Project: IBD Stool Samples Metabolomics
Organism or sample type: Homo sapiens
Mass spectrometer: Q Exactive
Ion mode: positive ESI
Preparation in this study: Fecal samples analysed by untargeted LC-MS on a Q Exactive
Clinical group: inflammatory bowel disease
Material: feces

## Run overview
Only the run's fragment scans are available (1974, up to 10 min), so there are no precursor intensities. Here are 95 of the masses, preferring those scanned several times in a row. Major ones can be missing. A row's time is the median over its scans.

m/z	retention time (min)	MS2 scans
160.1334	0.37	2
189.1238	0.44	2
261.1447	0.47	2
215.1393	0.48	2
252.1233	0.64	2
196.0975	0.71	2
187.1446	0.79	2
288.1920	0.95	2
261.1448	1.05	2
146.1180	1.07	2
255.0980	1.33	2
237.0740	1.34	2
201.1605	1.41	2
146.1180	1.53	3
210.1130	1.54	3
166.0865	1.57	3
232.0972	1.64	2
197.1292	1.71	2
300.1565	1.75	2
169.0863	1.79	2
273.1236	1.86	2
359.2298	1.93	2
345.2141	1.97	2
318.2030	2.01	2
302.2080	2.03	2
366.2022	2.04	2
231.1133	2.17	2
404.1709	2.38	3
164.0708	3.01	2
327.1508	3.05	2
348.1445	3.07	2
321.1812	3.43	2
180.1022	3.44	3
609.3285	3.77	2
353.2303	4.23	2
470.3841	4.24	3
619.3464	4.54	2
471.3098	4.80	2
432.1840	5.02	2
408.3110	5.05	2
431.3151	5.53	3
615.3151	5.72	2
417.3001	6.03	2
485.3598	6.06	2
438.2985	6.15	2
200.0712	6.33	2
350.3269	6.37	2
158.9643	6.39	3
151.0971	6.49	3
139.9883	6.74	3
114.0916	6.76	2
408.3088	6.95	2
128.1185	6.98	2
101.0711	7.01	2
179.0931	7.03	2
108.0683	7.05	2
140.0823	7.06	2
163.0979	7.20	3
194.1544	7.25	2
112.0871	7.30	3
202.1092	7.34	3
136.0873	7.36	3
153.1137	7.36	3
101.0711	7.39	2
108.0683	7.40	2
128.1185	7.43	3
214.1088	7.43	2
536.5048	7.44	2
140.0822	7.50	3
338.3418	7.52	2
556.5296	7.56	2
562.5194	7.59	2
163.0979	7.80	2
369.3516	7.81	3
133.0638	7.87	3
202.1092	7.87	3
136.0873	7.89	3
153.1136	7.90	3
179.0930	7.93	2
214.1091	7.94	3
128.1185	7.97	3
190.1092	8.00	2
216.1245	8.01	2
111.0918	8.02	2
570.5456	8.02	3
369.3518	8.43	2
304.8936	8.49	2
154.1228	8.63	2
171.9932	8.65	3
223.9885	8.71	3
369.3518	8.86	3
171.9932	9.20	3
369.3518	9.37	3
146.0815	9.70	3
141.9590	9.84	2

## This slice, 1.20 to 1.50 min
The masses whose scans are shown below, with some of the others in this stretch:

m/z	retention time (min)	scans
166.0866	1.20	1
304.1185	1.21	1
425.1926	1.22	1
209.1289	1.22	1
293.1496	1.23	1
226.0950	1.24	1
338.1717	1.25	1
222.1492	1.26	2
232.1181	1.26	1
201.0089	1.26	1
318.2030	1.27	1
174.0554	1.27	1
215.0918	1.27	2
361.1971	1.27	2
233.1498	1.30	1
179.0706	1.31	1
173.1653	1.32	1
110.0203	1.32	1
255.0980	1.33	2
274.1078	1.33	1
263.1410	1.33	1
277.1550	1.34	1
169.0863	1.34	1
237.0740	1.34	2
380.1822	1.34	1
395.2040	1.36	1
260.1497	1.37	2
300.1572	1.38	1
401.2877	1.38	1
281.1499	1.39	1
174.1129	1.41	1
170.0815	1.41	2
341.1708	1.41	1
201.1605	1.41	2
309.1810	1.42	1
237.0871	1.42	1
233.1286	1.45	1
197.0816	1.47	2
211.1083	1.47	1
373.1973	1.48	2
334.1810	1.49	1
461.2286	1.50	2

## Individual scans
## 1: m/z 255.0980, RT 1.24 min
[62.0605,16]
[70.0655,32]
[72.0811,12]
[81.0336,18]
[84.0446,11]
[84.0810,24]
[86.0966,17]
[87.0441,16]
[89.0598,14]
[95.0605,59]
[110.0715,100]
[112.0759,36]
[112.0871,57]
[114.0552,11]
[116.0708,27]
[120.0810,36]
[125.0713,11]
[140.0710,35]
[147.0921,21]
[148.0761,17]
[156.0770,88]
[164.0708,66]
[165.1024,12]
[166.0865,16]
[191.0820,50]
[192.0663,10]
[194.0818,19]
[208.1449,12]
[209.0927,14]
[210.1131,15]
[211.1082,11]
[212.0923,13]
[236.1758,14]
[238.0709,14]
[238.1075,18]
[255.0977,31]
Tentative composition C11H15N2O5+.
Peak assignments:
255.0977 precursor
238.0709 C11H12NO5+
212.0923 C10H14NO4+
211.1082 C10H15N2O3+
209.0927 C10H13N2O3+
194.0818 C10H12NO3+
192.0663 C10H10NO3+
191.0820 C10H11N2O2+
166.0865 C9H12NO2+
165.1024 C9H13N2O+
164.0708 C9H10NO2+
148.0761 C9H10NO+
147.0921 C9H11N2+
140.0710 C7H10NO2+
125.0713 C6H9N2O+
120.0810 C8H10N+
116.0708 C5H10NO2+
114.0552 C5H8NO2+
112.0759 C6H10NO+
95.0605 C5H7N2+
89.0598 C4H9O2+
87.0441 C4H7O2+
86.0966 C5H12N+
84.0810 C5H10N+
84.0446 C4H6NO+
81.0336 C5H5O+
72.0811 C4H10N+
70.0655 C4H8N+
62.0605 C2H8NO+

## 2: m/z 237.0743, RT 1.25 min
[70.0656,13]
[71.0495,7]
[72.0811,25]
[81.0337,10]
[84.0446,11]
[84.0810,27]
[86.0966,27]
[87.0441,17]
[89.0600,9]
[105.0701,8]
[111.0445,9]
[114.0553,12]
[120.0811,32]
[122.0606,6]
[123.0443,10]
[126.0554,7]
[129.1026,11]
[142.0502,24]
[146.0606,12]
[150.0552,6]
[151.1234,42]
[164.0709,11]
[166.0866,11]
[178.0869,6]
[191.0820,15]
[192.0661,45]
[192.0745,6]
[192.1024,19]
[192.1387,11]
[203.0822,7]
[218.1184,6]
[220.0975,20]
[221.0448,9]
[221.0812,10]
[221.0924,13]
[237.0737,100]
Small ions: 142.0502 C6H8NO3+, 129.1026 C6H13N2O+, 126.0554 C6H8NO2+, 123.0443 C7H7O2+, 114.0553 C5H8NO2+, 111.0445 C6H7O2+, 105.0701 C8H9+, 89.0600 C4H9O2+, 87.0441 C4H7O2+, 86.0966 C5H12N+, 84.0810 C5H10N+, 84.0446 C4H6NO+, 81.0337 C5H5O+, 72.0811 C4H10N+, 71.0495 C4H7O+, 70.0656 C4H8N+. Possible markers: 89.0600 (polyethylene glycol unit), 86.0966 (leucine or isoleucine immonium), 84.0810 (lysine or pipecolate immonium). Formula: undetermined. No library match.

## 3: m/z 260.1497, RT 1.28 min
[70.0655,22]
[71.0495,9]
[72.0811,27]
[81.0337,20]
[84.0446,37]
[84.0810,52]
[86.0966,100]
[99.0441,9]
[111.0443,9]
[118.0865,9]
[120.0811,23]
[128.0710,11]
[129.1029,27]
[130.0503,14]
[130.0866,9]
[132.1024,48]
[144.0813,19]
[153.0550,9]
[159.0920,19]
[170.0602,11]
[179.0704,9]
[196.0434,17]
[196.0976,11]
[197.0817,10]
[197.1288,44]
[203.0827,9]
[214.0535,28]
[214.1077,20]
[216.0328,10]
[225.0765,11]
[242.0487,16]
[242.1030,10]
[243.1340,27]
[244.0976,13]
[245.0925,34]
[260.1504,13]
Tentative composition C12H22NO5+. Likely class: Carboxylic acids and derivatives.
Peak assignments:
260.1504 precursor
214.1077 C10H16NO4+
197.0817 C10H13O4+
196.0976 C10H14NO3+
179.0704 C10H11O3+
144.0813 C10H10N+
132.1024 C6H14NO2+
130.0866 C6H12NO2+
130.0503 C5H8NO3+
128.0710 C6H10NO2+
120.0811 C8H10N+
118.0865 C5H12NO2+
111.0443 C6H7O2+
99.0441 C5H7O2+
86.0966 C5H12N+
84.0810 C5H10N+
84.0446 C4H6NO+
81.0337 C5H5O+
72.0811 C4H10N+
71.0495 C4H7O+
70.0655 C4H8N+

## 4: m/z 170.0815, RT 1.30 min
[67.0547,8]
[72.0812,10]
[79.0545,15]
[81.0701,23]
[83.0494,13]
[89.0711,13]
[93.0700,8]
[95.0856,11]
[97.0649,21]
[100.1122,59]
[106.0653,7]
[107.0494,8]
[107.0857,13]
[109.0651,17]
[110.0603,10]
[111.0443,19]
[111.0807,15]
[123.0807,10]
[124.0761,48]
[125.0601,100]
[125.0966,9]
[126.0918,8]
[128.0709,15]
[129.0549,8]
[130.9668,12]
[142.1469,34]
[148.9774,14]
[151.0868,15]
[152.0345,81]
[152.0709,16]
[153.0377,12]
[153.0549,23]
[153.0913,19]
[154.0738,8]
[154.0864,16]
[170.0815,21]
Tentative composition C8H12NO3+.
Peak assignments:
170.0815 precursor
153.0549 C8H9O3+
152.0709 C8H10NO2+
129.0549 C6H9O3+
128.0709 C6H10NO2+
126.0918 C7H12NO+
125.0601 C7H9O2+
124.0761 C7H10NO+
111.0807 C7H11O+
111.0443 C6H7O2+
110.0603 C6H8NO+
109.0651 C7H9O+
107.0494 C7H7O+
106.0653 C7H8N+
97.0649 C6H9O+
95.0856 C7H11+
93.0700 C7H9+
83.0494 C5H7O+
81.0701 C6H9+
79.0545 C6H7+
72.0812 C4H10N+
67.0547 C5H7+

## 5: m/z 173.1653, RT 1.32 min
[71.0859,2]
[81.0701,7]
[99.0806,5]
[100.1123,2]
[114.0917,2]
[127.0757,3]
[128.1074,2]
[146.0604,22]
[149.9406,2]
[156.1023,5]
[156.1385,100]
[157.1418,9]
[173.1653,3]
Tentative composition C9H21N2O+. The call may need more than this one scan.
Ranked candidates for C9H20N2O [M+H]+:
N-(3-aminopropyl)hexanamide, CCCCCC(=O)NCCCN (in silico): 0.08
N-(3-aminopropyl)-2,3-dimethylbutanamide, CC(C)C(C)C(=O)NCCCN: 0.03
something else: 0.89
Peak assignments:
173.1653 precursor
156.1385 C9H18NO+
99.0806 C6H11O+
81.0701 C6H9+

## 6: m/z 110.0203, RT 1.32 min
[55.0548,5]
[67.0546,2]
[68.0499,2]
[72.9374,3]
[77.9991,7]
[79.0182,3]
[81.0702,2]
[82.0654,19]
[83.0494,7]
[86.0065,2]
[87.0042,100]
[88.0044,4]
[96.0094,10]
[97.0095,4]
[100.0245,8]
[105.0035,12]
Likely inorganic or metal-containing ion.

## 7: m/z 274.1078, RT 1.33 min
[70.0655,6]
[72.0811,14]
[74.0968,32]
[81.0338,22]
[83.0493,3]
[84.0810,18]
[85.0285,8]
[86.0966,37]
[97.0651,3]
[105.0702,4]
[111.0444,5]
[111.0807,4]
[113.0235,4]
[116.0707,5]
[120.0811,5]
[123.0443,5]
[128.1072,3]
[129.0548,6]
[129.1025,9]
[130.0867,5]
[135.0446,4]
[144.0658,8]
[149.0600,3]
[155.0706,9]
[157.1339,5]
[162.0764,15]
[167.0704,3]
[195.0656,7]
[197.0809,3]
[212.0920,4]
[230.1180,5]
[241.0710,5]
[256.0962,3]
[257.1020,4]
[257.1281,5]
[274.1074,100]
Ion C15H16NO4+, likely [M+H]+ of C15H15NO4; structure open.
Peak assignments:
274.1074 precursor
230.1180 C14H16NO2+
197.0809 C10H13O4+
195.0656 C10H11O4+
167.0704 C9H11O3+
155.0706 C8H11O3+
149.0600 C9H9O2+
144.0658 C6H10NO3+
135.0446 C8H7O2+
129.0548 C6H9O3+
123.0443 C7H7O2+
120.0811 C8H10N+
116.0707 C5H10NO2+
113.0235 C5H5O3+
111.0807 C7H11O+
111.0444 C6H7O2+
105.0702 C8H9+
97.0651 C6H9O+
85.0285 C4H5O2+
84.0810 C5H10N+
83.0493 C5H7O+
81.0338 C5H5O+
72.0811 C4H10N+
70.0655 C4H8N+

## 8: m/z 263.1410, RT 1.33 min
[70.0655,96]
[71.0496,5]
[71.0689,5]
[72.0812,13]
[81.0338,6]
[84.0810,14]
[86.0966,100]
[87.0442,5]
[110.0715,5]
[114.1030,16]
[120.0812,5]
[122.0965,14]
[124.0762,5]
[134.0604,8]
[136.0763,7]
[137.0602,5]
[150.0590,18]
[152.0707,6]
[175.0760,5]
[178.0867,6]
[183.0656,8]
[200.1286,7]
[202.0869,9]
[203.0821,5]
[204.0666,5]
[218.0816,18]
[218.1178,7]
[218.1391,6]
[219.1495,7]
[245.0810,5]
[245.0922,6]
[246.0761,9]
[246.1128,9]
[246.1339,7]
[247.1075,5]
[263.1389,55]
Small ions: 152.0707 C8H10NO2+, 136.0763 C8H10NO+, 124.0762 C7H10NO+, 122.0965 C8H12N+, 87.0442 C4H7O2+, 86.0966 C5H12N+, 84.0810 C5H10N+, 81.0338 C5H5O+, 72.0812 C4H10N+, 70.0655 C4H8N+. Possible markers: 86.0966 (leucine or isoleucine immonium), 70.0655 (proline immonium). Formula: undetermined. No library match.

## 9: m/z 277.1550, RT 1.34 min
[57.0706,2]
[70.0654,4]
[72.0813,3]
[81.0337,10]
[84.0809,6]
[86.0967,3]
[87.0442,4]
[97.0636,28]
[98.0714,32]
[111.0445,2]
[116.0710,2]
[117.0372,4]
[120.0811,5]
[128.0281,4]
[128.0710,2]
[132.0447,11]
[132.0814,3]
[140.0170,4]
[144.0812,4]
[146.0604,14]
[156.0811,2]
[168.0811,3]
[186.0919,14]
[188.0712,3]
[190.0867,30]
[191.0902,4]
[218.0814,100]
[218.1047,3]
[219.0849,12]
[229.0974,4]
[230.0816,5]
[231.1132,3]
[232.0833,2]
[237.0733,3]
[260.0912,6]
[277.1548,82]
Tentative composition C15H21N2O3+.
Peak assignments:
277.1548 precursor
229.0974 C13H13N2O2+
218.0814 C12H12NO3+
190.0867 C11H12NO2+
186.0919 C12H12NO+
146.0604 C9H8NO+
144.0812 C10H10N+
132.0447 C8H6NO+
120.0811 C8H10N+
87.0442 C4H7O2+
84.0809 C5H10N+
81.0337 C5H5O+

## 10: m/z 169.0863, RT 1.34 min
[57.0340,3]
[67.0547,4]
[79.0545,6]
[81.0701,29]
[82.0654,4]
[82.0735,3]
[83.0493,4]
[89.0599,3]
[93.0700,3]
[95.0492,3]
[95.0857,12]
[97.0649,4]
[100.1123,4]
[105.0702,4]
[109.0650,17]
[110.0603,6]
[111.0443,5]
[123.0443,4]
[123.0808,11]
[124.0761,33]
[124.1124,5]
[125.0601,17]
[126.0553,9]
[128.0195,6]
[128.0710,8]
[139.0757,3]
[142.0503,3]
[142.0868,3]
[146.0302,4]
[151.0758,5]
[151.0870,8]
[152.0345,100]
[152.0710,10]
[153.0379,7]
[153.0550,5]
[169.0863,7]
Ion C9H13O3+, likely [M+H]+ of C9H12O3; structure open. Much of the strong signal is not assigned to this ion.

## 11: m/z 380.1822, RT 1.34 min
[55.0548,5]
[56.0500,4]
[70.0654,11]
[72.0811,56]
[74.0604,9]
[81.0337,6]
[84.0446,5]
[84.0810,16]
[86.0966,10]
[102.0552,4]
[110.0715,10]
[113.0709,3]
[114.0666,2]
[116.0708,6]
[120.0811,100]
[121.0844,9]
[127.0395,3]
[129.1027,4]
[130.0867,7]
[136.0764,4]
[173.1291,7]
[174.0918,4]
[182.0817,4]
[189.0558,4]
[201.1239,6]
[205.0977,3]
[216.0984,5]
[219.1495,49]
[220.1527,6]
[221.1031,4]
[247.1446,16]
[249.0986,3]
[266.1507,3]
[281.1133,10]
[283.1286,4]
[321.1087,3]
Ion C18H26N3O6+, likely [M+H]+ of C18H25N3O6; structure open.
Ranked candidates for C18H25N3O6 [M+H]+:
Val-Phe-Asp, CC(C)C(N)C(=O)NC(Cc1ccccc1)C(=O)NC(CC(=O)O)C(=O)O: 0.10
something else: 0.90
Peak assignments:
281.1133 C13H17N2O5+
247.1446 C14H19N2O2+
221.1031 C9H17O6+
219.1495 C13H19N2O+
216.0984 C8H14N3O4+
201.1239 C9H17N2O3+
182.0817 C9H12NO3+
173.1291 C8H17N2O2+
136.0764 C8H10NO+
130.0867 C6H12NO2+
120.0811 C8H10N+
116.0708 C5H10NO2+
110.0715 C5H8N3+
86.0966 C5H12N+
84.0810 C5H10N+
84.0446 C4H6NO+
81.0337 C5H5O+
74.0604 C3H8NO+
72.0811 C4H10N+
70.0654 C4H8N+
56.0500 C3H6N+
55.0548 C4H7+

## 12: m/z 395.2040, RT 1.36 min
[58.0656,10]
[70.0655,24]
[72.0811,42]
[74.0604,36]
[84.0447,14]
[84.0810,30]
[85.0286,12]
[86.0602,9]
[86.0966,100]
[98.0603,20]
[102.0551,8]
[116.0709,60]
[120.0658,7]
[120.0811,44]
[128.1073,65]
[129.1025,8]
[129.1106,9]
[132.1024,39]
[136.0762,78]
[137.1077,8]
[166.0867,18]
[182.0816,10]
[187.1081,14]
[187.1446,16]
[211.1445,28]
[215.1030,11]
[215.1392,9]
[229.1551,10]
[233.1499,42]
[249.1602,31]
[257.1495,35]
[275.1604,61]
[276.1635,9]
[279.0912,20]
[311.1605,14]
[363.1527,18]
Tentative composition C16H31N2O9+.
Peak assignments:
363.1527 C15H25NO9+•
311.1605 C15H23N2O5+
275.1604 C12H23N2O5+
257.1495 C12H21N2O4+
249.1602 C14H21N2O2+
233.1499 C10H21N2O4+
229.1551 C11H21N2O3+
215.1392 C10H19N2O3+
215.1030 C9H15N2O4+
211.1445 C11H19N2O2+
187.1446 C9H19N2O2+
187.1081 C8H15N2O3+
182.0816 C9H12NO3+
166.0867 C9H12NO2+
137.1077 C8H13N2+
136.0762 C8H10NO+
132.1024 C6H14NO2+
129.1025 C6H13N2O+
128.1073 C7H14NO+
120.0811 C8H10N+
120.0658 C4H10NO3+
116.0709 C5H10NO2+
102.0551 C4H8NO2+
98.0603 C5H8NO+
86.0966 C5H12N+
86.0602 C4H8NO+
85.0286 C4H5O2+
84.0810 C5H10N+
84.0447 C4H6NO+
74.0604 C3H8NO+
72.0811 C4H10N+
70.0655 C4H8N+
58.0656 C3H8N+

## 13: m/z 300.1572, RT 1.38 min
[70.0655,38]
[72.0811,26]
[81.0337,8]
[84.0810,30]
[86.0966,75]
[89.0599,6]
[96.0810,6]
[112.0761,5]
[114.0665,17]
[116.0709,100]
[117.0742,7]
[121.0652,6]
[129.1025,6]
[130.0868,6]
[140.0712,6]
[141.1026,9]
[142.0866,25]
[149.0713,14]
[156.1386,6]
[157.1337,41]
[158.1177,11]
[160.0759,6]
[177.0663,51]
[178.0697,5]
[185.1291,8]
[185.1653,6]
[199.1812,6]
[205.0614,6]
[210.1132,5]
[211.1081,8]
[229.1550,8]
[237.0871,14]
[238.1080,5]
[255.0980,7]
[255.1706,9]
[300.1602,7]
Small ions: 158.1177 C8H16NO2+, 157.1337 C8H17N2O+, 156.1386 C9H18NO+, 142.0866 C7H12NO2+, 141.1026 C7H13N2O+, 140.0712 C7H10NO2+, 130.0868 C6H12NO2+, 129.1025 C6H13N2O+, 121.0652 C8H9O+, 116.0709 C5H10NO2+, 114.0665 C4H8N3O+, 96.0810 C6H10N+, 89.0599 C4H9O2+, 86.0966 C5H12N+, 84.0810 C5H10N+, 81.0337 C5H5O+, 72.0811 C4H10N+, 70.0655 C4H8N+. Possible markers: 86.0966 (leucine or isoleucine immonium), 84.0810 (lysine or pipecolate immonium), 70.0655 (proline immonium). Formula: undetermined. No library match.

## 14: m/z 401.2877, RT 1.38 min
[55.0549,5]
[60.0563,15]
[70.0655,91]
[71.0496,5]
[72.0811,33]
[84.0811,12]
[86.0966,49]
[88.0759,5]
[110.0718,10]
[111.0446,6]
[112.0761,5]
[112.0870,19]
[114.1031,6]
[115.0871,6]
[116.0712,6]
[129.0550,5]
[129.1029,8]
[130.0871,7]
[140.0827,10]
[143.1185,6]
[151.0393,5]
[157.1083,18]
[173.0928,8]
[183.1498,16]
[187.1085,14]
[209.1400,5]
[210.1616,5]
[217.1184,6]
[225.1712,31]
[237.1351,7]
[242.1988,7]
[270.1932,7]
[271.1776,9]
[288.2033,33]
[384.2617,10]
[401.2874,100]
Tentatively Arg-Ile-Ile, CCC(C)C(NC(=O)C(NC(=O)C(N)CCCN=C(N)N)C(C)CC)C(=O)O or a related isomer (C18H36N6O4, [M+H]+). Likely class: Polypeptides.
Ranked candidates for C18H36N6O4 [M+H]+:
Arg-Ile-Ile, CCC(C)C(NC(=O)C(NC(=O)C(N)CCCN=C(N)N)C(C)CC)C(=O)O: 0.05
Arg-Leu-Leu, CC(C)CC(NC(=O)C(CC(C)C)NC(=O)C(N)CCCN=C(N)N)C(=O)O: 0.05
Arg-Leu-Ile, CCC(C)C(NC(=O)C(CC(C)C)NC(=O)C(N)CCCN=C(N)N)C(=O)O: 0.04
something else: 0.86
Peak assignments:
401.2874 precursor
384.2617 C18H34N5O4+
288.2033 C12H26N5O3+
271.1776 C12H23N4O3+
270.1932 C12H24N5O2+
242.1988 C11H24N5O+
225.1712 C11H21N4O+
217.1184 C9H17N2O4+
209.1400 C10H17N4O+
187.1085 C8H15N2O3+
183.1498 C10H19N2O+
173.0928 C7H13N2O3+
157.1083 C6H13N4O+
151.0393 C8H7O3+
143.1185 C7H15N2O+
140.0827 C6H10N3O+
130.0871 C6H12NO2+
129.1029 C6H13N2O+
129.0550 C6H9O3+
116.0712 C5H10NO2+
115.0871 C5H11N2O+
114.1031 C5H12N3+
112.0870 C5H10N3+
112.0761 C6H10NO+
111.0446 C6H7O2+
110.0718 C5H8N3+
88.0759 C4H10NO+
86.0966 C5H12N+
84.0811 C5H10N+
72.0811 C4H10N+
71.0496 C4H7O+
70.0655 C4H8N+
55.0549 C4H7+

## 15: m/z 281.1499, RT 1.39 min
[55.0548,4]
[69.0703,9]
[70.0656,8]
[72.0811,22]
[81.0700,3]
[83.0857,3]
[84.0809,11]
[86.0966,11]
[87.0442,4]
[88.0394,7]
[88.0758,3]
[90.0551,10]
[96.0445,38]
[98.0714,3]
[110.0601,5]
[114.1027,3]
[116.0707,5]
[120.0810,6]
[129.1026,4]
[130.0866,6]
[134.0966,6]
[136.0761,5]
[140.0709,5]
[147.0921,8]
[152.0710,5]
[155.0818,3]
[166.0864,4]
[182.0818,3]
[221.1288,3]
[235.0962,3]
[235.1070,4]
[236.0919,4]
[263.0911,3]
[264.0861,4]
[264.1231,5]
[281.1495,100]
Ion formula C14H21N2O4+; adduct and structure open.
Peak assignments:
281.1495 precursor
264.1231 C14H18NO4+
236.0919 C12H14NO4+
235.0962 C13H15O4+
221.1288 C12H17N2O2+
182.0818 C9H12NO3+
166.0864 C9H12NO2+
155.0818 C7H11N2O2+
152.0710 C8H10NO2+
147.0921 C9H11N2+
140.0709 C7H10NO2+
136.0761 C8H10NO+
134.0966 C9H12N+
130.0866 C6H12NO2+
129.1026 C6H13N2O+
120.0810 C8H10N+
116.0707 C5H10NO2+
110.0601 C6H8NO+
96.0445 C5H6NO+
90.0551 C3H8NO2+
88.0758 C4H10NO+
88.0394 C3H6NO2+
87.0442 C4H7O2+
86.0966 C5H12N+
84.0809 C5H10N+
83.0857 C6H11+
81.0700 C6H9+
72.0811 C4H10N+
70.0656 C4H8N+
69.0703 C5H9+
55.0548 C4H7+

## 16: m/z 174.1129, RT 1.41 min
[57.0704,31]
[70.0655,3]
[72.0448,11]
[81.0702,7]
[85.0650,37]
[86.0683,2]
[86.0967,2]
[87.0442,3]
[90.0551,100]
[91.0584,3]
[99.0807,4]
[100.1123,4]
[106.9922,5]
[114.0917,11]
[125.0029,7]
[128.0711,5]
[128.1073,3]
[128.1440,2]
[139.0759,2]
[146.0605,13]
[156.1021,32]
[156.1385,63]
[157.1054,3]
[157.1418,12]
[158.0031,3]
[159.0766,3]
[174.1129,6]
Ion C8H16NO3+, likely [M+H]+ of C8H15NO3; structure open.
Ranked candidates for C8H15NO3 [M+H]+:
isovalerylalanine, CC(C)CC(=O)NC(C)C(=O)O: 0.12
2-(pentanoylamino)propanoic acid, CCCCC(=O)NC(C)C(=O)O (in silico): 0.03
something else: 0.85
Peak assignments:
174.1129 precursor
156.1021 C8H14NO2+
128.0711 C6H10NO2+
114.0917 C6H12NO+
90.0551 C3H8NO2+
85.0650 C5H9O+
81.0702 C6H9+
72.0448 C3H6NO+
57.0704 C4H9+

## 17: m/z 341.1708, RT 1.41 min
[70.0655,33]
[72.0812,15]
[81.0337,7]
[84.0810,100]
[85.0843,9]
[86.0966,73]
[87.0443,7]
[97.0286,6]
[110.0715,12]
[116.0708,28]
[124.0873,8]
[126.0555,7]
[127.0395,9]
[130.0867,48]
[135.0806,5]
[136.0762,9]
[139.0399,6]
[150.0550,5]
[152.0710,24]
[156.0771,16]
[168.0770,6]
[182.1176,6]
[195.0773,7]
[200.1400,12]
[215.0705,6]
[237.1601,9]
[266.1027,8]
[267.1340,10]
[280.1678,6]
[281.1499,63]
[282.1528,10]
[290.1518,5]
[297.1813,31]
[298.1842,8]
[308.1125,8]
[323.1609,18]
Ion formula C16H25N2O6+; adduct and structure open.
Peak assignments:
323.1609 C16H23N2O5+
297.1813 C15H25N2O4+
281.1499 C14H21N2O4+
267.1340 C13H19N2O4+
266.1027 C13H16NO5+
237.1601 C13H21N2O2+
215.0705 C13H11O3+
195.0773 C9H11N2O3+
182.1176 C10H16NO2+
152.0710 C8H10NO2+
150.0550 C8H8NO2+
139.0399 C7H7O3+
136.0762 C8H10NO+
135.0806 C9H11O+
130.0867 C6H12NO2+
127.0395 C6H7O3+
126.0555 C6H8NO2+
116.0708 C5H10NO2+
97.0286 C5H5O2+
87.0443 C4H7O2+
86.0966 C5H12N+
84.0810 C5H10N+
81.0337 C5H5O+
72.0812 C4H10N+
70.0655 C4H8N+

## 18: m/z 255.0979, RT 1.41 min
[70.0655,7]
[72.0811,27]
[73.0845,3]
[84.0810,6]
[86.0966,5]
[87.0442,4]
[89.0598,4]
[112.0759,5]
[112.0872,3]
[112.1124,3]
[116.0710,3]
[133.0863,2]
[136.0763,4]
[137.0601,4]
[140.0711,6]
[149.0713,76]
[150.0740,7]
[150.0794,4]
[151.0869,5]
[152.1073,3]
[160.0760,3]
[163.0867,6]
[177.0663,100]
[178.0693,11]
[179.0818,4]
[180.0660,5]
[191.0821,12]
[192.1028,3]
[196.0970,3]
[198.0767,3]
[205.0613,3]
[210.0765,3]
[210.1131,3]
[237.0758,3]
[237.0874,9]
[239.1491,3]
Ion formula C11H15N2O5+; adduct and structure open.
Peak assignments:
237.0874 C11H13N2O4+
191.0821 C10H11N2O2+
180.0660 C9H10NO3+
179.0818 C9H11N2O2+
177.0663 C9H9N2O2+
163.0867 C9H11N2O+
151.0869 C8H11N2O+
149.0713 C8H9N2O+
140.0711 C7H10NO2+
136.0763 C8H10NO+
112.0759 C6H10NO+
86.0966 C5H12N+
84.0810 C5H10N+
72.0811 C4H10N+
70.0655 C4H8N+

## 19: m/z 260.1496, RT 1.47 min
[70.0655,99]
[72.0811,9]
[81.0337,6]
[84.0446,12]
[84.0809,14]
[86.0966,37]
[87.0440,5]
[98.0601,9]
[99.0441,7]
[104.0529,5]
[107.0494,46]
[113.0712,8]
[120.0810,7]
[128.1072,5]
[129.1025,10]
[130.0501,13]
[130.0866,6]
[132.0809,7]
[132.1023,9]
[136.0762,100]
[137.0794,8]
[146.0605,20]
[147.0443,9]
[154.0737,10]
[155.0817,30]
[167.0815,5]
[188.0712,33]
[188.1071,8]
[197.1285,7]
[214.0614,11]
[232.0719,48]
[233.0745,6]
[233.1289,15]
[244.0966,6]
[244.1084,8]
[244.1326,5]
Tentative composition C12H22NO5+.
Ranked candidates for C12H21NO5 [M+H]+:
Celgosivir, CCCC(=O)OC1CN2CCC(O)C2C(O)C1O: 0.26
something else: 0.74
Peak assignments:
188.1071 C12H14NO+
147.0443 C9H7O2+
146.0605 C9H8NO+
136.0762 C8H10NO+
132.1023 C6H14NO2+
132.0809 C9H10N+
130.0866 C6H12NO2+
130.0501 C5H8NO3+
128.1072 C7H14NO+
120.0810 C8H10N+
107.0494 C7H7O+
99.0441 C5H7O2+
98.0601 C5H8NO+
87.0440 C4H7O2+
86.0966 C5H12N+
84.0809 C5H10N+
84.0446 C4H6NO+
81.0337 C5H5O+
72.0811 C4H10N+
70.0655 C4H8N+

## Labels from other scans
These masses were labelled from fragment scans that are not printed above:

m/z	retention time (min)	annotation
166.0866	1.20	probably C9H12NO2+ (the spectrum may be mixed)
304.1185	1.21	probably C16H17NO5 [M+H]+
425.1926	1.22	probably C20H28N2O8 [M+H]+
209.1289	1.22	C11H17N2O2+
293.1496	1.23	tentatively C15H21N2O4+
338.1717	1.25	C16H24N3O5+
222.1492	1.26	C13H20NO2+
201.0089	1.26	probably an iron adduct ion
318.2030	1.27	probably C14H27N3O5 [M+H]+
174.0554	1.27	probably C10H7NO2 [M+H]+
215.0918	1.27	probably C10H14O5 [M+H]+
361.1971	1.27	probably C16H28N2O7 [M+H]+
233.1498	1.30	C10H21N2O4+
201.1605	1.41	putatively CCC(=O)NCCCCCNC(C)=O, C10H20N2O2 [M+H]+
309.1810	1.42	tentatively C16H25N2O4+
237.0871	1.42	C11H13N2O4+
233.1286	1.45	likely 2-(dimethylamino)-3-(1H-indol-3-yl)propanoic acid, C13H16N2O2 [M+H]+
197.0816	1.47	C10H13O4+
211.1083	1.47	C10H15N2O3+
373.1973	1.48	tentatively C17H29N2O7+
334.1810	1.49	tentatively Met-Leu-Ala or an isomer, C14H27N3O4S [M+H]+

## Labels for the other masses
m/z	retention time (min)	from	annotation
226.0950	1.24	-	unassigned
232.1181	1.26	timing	probably [M+NH4]+ of the molecule that gives 215.0918 (C10H14O5)
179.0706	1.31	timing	probably [M+H-2H2O]+ of the molecule that gives 215.0918 (C10H14O5)
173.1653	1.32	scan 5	tentatively C9H21N2O+
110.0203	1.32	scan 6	probably an inorganic or metal-containing ion
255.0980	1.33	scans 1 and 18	tentatively C11H15N2O5+
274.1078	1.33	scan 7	probably C15H15NO4 [M+H]+
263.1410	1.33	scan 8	unassigned
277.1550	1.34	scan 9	tentatively C15H21N2O3+
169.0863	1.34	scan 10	probably C9H12O3 [M+H]+ (the spectrum may be mixed)
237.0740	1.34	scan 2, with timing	probably [M+Na]+ of the molecule that gives 215.0918 (C10H14O5)
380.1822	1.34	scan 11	probably C18H25N3O6 [M+H]+
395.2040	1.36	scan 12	tentatively C16H31N2O9+
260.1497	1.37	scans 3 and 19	tentatively C12H22NO5+
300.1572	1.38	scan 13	unassigned
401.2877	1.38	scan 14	tentatively Arg-Ile-Ile or an isomer, C18H36N6O4 [M+H]+
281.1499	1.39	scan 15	C14H21N2O4+
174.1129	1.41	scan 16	probably C8H15NO3 [M+H]+
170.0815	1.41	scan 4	tentatively C8H12NO3+
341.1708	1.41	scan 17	C16H25N2O6+
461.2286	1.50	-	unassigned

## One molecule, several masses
- At 1.27 min, 4 masses probably come from one molecule, C10H14O5: 215.0918 [M+H]+, 237.0740 [M+Na]+, 232.1181 [M+NH4]+ and 179.0706 [M+H-2H2O]+.